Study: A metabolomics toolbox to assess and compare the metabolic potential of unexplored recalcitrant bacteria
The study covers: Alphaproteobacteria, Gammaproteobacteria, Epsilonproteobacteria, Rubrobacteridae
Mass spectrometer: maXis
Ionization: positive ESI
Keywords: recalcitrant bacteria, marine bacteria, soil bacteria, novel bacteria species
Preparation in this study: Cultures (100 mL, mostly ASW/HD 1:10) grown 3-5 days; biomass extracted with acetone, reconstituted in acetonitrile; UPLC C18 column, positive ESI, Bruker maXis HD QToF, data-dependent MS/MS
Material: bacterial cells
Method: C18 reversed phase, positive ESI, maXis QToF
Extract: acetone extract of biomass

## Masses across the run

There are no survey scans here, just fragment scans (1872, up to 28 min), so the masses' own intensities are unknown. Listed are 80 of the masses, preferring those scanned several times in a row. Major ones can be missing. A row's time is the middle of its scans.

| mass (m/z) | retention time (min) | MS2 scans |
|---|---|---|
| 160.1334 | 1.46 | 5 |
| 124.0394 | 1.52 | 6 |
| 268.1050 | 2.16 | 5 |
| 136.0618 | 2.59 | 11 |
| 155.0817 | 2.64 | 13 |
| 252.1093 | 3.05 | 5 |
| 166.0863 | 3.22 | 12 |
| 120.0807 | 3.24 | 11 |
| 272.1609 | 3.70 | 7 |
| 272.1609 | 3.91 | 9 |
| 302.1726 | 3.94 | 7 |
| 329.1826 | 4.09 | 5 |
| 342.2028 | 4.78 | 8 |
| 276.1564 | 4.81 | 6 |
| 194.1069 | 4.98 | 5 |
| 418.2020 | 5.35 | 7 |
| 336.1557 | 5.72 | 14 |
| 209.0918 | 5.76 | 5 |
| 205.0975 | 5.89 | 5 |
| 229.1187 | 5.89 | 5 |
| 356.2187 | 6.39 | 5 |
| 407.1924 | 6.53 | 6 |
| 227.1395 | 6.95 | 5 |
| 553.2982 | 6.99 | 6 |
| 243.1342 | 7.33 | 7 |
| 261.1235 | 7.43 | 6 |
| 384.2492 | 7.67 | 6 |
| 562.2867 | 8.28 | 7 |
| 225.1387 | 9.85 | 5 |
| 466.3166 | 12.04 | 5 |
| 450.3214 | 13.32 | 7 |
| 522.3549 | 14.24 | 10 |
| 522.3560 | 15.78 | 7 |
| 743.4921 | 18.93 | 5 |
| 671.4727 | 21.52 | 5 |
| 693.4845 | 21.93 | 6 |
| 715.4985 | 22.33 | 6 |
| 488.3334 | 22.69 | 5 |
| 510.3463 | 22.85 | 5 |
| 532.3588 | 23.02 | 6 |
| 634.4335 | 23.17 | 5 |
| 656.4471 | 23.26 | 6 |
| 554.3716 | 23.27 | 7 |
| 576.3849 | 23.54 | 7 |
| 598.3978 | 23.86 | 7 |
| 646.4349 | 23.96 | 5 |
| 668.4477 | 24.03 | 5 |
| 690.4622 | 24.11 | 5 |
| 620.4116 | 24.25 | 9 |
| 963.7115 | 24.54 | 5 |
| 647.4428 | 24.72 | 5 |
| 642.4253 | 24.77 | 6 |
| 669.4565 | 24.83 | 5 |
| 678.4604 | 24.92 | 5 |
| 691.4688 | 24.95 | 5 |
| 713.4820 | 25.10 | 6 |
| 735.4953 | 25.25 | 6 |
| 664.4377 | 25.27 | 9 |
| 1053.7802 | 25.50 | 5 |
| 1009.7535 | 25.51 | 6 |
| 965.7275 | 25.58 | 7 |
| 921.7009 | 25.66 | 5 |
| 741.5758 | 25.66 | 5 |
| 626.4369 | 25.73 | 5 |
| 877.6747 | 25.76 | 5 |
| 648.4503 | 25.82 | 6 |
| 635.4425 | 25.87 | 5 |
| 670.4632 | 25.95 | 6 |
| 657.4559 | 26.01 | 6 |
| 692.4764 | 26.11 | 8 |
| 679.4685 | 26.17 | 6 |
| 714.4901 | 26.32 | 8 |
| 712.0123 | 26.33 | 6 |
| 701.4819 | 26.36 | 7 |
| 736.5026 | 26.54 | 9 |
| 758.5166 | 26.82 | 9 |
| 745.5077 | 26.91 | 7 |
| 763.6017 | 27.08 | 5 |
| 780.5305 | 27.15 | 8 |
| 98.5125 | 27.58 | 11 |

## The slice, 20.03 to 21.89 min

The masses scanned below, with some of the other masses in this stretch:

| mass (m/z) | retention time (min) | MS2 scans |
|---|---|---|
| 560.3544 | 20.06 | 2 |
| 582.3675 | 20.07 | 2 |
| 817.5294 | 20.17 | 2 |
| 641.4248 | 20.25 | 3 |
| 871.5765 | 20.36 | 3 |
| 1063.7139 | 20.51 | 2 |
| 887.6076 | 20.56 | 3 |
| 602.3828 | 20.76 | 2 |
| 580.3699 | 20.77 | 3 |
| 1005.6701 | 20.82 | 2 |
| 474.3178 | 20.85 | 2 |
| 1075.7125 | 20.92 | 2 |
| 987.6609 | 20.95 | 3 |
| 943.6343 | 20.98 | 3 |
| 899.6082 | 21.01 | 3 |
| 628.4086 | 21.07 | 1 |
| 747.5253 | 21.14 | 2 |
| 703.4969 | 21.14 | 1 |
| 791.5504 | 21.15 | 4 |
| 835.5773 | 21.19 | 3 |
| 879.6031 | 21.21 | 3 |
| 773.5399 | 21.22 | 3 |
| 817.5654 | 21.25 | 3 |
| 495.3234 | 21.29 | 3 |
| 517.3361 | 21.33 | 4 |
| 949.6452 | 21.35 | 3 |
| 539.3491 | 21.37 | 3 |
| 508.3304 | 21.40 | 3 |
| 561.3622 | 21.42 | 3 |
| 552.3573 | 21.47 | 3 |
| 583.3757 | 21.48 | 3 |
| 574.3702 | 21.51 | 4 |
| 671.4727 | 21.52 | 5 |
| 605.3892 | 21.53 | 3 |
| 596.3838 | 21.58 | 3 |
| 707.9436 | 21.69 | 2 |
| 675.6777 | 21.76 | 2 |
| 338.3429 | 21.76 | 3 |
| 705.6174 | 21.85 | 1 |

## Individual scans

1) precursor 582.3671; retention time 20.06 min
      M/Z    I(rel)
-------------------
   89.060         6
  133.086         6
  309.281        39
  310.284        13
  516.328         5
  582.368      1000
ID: By mass alone: 89.060 C4H9O2+. Commonly read as 89.060 (polyethylene glycol unit), though other structures fit. Formula candidates: C31H52NO9+, score 0.12.

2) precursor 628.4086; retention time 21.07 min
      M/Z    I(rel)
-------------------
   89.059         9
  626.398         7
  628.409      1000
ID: Tentatively CCCCCCCCC=CCCCCCCCCOCCOCCOCCOCCOCCOC(=O)CS(=O)(=O)O or a related isomer (C30H58O10S, [M+NH4]+). A better scan would help confirm this. (p = 0.60).
Assigned peaks: m/z 628.409 C30H62NO10S+ (precursor); m/z 89.059 C4H9O2+

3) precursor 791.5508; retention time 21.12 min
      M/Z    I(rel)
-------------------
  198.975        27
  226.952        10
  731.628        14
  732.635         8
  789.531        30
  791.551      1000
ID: Best ion formula, uncertain: C40H80NaO13+. This ion alone may not settle the call.

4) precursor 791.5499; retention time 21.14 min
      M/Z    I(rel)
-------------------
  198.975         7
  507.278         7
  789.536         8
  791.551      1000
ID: Best ion formula, uncertain: C40H80NaO13+. This ion alone may not settle the call.

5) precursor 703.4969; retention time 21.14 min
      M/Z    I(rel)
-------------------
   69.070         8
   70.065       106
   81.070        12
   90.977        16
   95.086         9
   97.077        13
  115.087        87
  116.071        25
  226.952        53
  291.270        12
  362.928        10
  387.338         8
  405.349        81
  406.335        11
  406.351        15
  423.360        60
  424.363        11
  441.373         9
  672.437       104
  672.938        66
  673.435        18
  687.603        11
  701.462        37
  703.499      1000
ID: By mass alone: 116.071 C5H10NO2+, 115.087 C5H11N2O+, 97.077 C5H9N2+, 95.086 C7H11+, 81.070 C6H9+, 70.065 C4H8N+, 69.070 C5H9+. Commonly read as 70.065 (proline immonium), though other structures fit.

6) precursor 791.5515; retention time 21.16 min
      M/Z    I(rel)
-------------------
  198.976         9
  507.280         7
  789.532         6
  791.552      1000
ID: Best ion formula, uncertain: C40H80NaO13+. This ion alone may not settle the call.

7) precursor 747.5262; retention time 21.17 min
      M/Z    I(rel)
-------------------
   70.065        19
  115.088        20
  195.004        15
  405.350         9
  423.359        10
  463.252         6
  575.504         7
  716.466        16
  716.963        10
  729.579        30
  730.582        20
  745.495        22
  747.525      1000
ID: By mass alone: 115.088 C5H11N2O+, 70.065 C4H8N+. Commonly read as 70.065 (proline immonium), though other structures fit.

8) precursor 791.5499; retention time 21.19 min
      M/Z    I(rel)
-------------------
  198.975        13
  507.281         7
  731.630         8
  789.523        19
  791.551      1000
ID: Best ion formula, uncertain: C40H80NaO13+. This ion alone may not settle the call.

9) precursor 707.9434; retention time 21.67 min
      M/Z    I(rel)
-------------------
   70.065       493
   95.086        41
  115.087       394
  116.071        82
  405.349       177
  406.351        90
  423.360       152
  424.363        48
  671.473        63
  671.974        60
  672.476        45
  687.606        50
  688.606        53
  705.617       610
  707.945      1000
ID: By mass alone: 116.071 C5H10NO2+, 115.087 C5H11N2O+, 95.086 C7H11+, 70.065 C4H8N+. Commonly read as 70.065 (proline immonium), though other structures fit.

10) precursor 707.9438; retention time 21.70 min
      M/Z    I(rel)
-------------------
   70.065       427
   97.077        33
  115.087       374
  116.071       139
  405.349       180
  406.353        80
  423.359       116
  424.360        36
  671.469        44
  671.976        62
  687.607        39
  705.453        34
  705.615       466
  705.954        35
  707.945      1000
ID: By mass alone: 116.071 C5H10NO2+, 115.087 C5H11N2O+, 97.077 C5H9N2+, 70.065 C4H8N+. Commonly read as 70.065 (proline immonium), though other structures fit.

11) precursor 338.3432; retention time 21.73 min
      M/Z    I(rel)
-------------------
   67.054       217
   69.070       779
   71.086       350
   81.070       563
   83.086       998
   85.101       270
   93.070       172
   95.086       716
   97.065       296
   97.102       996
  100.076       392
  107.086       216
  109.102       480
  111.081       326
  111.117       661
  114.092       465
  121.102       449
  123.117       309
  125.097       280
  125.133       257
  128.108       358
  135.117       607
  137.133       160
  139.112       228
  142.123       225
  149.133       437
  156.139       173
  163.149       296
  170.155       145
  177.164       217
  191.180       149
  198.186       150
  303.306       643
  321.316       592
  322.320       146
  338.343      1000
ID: The ion is C22H44NO+. (p = 1.00). Likely class: Fatty Acyls.
Assigned peaks: m/z 338.343 C22H44NO+ (precursor); m/z 321.316 C22H41O+ (NH3 lost); m/z 303.306 C22H39+ (H2O + NH3 lost); m/z 198.186 C12H24NO+; m/z 177.164 C13H21+; m/z 170.155 C10H20NO+; m/z 163.149 C12H19+; m/z 156.139 C9H18NO+; m/z 149.133 C11H17+; m/z 142.123 C8H16NO+; m/z 139.112 C9H15O+; m/z 137.133 C10H17+; m/z 135.117 C10H15+; m/z 128.108 C7H14NO+; m/z 125.133 C9H17+; m/z 125.097 C8H13O+; m/z 123.117 C9H15+; m/z 121.102 C9H13+; m/z 114.092 C6H12NO+; m/z 111.117 C8H15+; m/z 111.081 C7H11O+; m/z 109.102 C8H13+; m/z 107.086 C8H11+; m/z 100.076 C5H10NO+; m/z 97.102 C7H13+; m/z 97.065 C6H9O+; m/z 95.086 C7H11+; m/z 93.070 C7H9+; m/z 85.101 C6H13+; m/z 83.086 C6H11+; m/z 81.070 C6H9+; m/z 71.086 C5H11+; m/z 69.070 C5H9+; m/z 67.054 C5H7+

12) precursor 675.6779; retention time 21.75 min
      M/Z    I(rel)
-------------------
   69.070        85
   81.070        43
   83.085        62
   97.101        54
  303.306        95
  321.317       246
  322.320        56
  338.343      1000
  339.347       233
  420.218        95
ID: The ion is C44H87N2O2+. (p = 0.99). Likely class: Fatty Acyls.
Assigned peaks: m/z 338.343 C22H44NO+; m/z 321.317 C22H41O+; m/z 303.306 C22H39+; m/z 97.101 C7H13+; m/z 83.085 C6H11+; m/z 81.070 C6H9+; m/z 69.070 C5H9+

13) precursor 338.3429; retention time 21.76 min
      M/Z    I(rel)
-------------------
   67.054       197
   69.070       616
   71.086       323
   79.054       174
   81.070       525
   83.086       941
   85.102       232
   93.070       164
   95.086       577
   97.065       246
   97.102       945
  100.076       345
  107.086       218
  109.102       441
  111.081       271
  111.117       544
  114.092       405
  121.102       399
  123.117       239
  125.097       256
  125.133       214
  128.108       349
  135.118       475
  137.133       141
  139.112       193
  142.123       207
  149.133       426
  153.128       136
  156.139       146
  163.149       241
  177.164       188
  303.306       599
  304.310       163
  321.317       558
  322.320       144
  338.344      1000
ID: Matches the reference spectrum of FA 22:1 amide: C22H43NO, ion [M+H]+.
Assigned peaks: m/z 338.344 C22H44NO+ (precursor); m/z 321.317 C22H41O+ (NH3 lost); m/z 303.306 C22H39+ (H2O + NH3 lost); m/z 177.164 C13H21+; m/z 163.149 C12H19+; m/z 156.139 C9H18NO+; m/z 153.128 C10H17O+; m/z 149.133 C11H17+; m/z 142.123 C8H16NO+; m/z 139.112 C9H15O+; m/z 137.133 C10H17+; m/z 135.118 C10H15+; m/z 128.108 C7H14NO+; m/z 125.133 C9H17+; m/z 125.097 C8H13O+; m/z 123.117 C9H15+; m/z 121.102 C9H13+; m/z 114.092 C6H12NO+; m/z 111.117 C8H15+; m/z 111.081 C7H11O+; m/z 109.102 C8H13+; m/z 107.086 C8H11+; m/z 100.076 C5H10NO+; m/z 97.102 C7H13+; m/z 97.065 C6H9O+; m/z 95.086 C7H11+; m/z 93.070 C7H9+; m/z 85.102 C6H13+; m/z 83.086 C6H11+; m/z 81.070 C6H9+; m/z 71.086 C5H11+; m/z 69.070 C5H9+; m/z 67.054 C5H7+

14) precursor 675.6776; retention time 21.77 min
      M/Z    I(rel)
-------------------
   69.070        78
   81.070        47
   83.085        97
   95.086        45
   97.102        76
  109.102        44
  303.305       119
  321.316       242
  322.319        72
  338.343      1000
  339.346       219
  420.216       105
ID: Comes out with scan 13, and the two masses fit one molecule, C22H43NO, as [M+H]+ there and [2M+H]+ here. The ion is then C44H87N2O2+.
Assigned peaks: m/z 338.343 C22H44NO+; m/z 321.316 C22H41O+; m/z 303.305 C22H39+; m/z 109.102 C8H13+; m/z 97.102 C7H13+; m/z 95.086 C7H11+; m/z 83.085 C6H11+; m/z 81.070 C6H9+; m/z 69.070 C5H9+

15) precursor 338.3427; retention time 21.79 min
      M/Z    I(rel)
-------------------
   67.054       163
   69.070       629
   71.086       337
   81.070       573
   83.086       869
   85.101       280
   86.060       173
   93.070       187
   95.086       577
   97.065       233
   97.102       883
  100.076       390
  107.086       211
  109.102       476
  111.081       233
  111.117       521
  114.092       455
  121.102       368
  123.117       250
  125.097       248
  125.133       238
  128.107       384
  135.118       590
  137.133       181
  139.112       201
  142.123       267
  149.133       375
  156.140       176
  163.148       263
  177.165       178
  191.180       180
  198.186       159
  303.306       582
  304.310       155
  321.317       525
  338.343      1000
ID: C22H43NO, seen as [M+H]+: FA 22:1 amide. (fatty acid amide).
Assigned peaks: m/z 338.343 C22H44NO+ (precursor); m/z 321.317 C22H41O+ (NH3 lost); m/z 303.306 C22H39+ (H2O + NH3 lost); m/z 198.186 C12H24NO+; m/z 177.165 C13H21+; m/z 163.148 C12H19+; m/z 156.140 C9H18NO+; m/z 149.133 C11H17+; m/z 142.123 C8H16NO+; m/z 139.112 C9H15O+; m/z 137.133 C10H17+; m/z 135.118 C10H15+; m/z 128.107 C7H14NO+; m/z 125.133 C9H17+; m/z 125.097 C8H13O+; m/z 123.117 C9H15+; m/z 121.102 C9H13+; m/z 114.092 C6H12NO+; m/z 111.117 C8H15+; m/z 111.081 C7H11O+; m/z 109.102 C8H13+; m/z 107.086 C8H11+; m/z 100.076 C5H10NO+; m/z 97.102 C7H13+; m/z 97.065 C6H9O+; m/z 95.086 C7H11+; m/z 93.070 C7H9+; m/z 86.060 C4H8NO+; m/z 85.101 C6H13+; m/z 83.086 C6H11+; m/z 81.070 C6H9+; m/z 71.086 C5H11+; m/z 69.070 C5H9+; m/z 67.054 C5H7+

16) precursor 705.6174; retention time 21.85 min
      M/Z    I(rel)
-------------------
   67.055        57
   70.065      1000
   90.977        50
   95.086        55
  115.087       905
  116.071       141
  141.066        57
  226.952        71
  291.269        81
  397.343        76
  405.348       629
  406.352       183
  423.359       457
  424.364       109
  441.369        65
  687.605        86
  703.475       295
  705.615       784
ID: C43H81N2O5+; most likely C43H80N2O5 as [M+H]+. No structure assigned. (p = 0.95). Likely class: Carboxylic acids and derivatives.
Chance of each structure for C43H80N2O5 [M+H]+: CCCCCCCCC=CCCCCCCCC(=O)OC(CCCCCCCC=CCCCCCCCC)CC(=O)NC(CCCN)C(=O)O (in silico): 0.16; none of these: 0.84
Assigned peaks: m/z 705.615 C43H81N2O5+ (precursor); m/z 687.605 C43H79N2O4+ (H2O lost); m/z 441.369 C25H49N2O4+; m/z 423.359 C25H47N2O3+; m/z 405.348 C25H45N2O2+; m/z 397.343 C23H45N2O3+; m/z 291.269 C20H35O+; m/z 141.066 C6H9N2O2+; m/z 116.071 C5H10NO2+; m/z 115.087 C5H11N2O+; m/z 95.086 C7H11+; m/z 70.065 C4H8N+; m/z 67.055 C5H7+

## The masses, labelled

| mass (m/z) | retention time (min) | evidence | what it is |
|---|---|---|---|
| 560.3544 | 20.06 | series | probably an ethoxylated polymer, one of a series with steps of C2H4O |
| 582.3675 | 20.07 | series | probably an ethoxylated polymer, one of a series with steps of C2H4O |
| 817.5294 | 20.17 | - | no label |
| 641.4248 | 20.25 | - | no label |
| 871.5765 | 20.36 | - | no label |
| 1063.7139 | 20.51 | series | probably an ethoxylated polymer, one of a series with steps of C2H4O |
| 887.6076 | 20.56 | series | probably an ethoxylated polymer, one of a series with steps of C2H4O |
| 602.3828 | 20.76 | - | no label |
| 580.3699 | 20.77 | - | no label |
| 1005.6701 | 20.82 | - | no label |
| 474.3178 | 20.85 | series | probably an ethoxylated polymer, one of a series with steps of C2H4O |
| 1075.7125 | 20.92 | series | probably an ethoxylated polymer, one of a series with steps of C2H4O |
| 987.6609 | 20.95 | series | probably an ethoxylated polymer, one of a series with steps of C2H4O |
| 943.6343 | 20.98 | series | probably an ethoxylated polymer, one of a series with steps of C2H4O |
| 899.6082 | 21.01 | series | probably an ethoxylated polymer, one of a series with steps of C2H4O |
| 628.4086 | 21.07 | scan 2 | tentatively CCCCCCCCC=CCCCCCCCCOCCOCCOCCOCCOCCOC(=O)CS(=O)(=O)O or an isomer, C30H58O10S [M+NH4]+, usually a lab contaminant |
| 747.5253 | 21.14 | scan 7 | no label |
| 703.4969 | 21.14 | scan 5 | no label |
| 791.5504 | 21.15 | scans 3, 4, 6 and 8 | tentatively C40H80NaO13+ |
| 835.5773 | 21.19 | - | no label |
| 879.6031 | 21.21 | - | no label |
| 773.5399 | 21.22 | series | probably an ethoxylated polymer, one of a series with steps of C2H4O |
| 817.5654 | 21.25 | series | probably an ethoxylated polymer, one of a series with steps of C2H4O |
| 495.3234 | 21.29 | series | probably an ethoxylated polymer, one of a series with steps of C2H4O |
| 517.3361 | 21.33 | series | probably an ethoxylated polymer, one of a series with steps of C2H4O |
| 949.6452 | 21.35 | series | probably an ethoxylated polymer, one of a series with steps of C2H4O |
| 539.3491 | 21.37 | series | probably an ethoxylated polymer, one of a series with steps of C2H4O |
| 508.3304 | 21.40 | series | probably an ethoxylated polymer, one of a series with steps of C2H4O |
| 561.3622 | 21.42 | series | probably an ethoxylated polymer, one of a series with steps of C2H4O |
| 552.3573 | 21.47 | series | probably an ethoxylated polymer, one of a series with steps of C2H4O |
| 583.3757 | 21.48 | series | probably an ethoxylated polymer, one of a series with steps of C2H4O |
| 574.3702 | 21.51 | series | probably an ethoxylated polymer, one of a series with steps of C2H4O |
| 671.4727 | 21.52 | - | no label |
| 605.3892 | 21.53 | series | probably an ethoxylated polymer, one of a series with steps of C2H4O |
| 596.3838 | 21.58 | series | probably an ethoxylated polymer, one of a series with steps of C2H4O |
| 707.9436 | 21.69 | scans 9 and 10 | no label |
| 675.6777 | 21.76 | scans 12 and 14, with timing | probably [2M+H]+ of the molecule that gives 338.3429 (putatively FA 22:1 amide), usually a lab contaminant |
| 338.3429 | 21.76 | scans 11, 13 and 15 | putatively FA 22:1 amide, C22H43NO [M+H]+, usually a lab contaminant |
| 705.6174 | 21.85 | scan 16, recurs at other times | probably C43H80N2O5 [M+H]+ (perhaps background, or a peak's tail) |

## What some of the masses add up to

- At 21.76 min, 2 masses probably come from one molecule, putatively FA 22:1 amide (C22H43NO), usually a lab contaminant: 338.3429 [M+H]+ and 675.6777 [2M+H]+.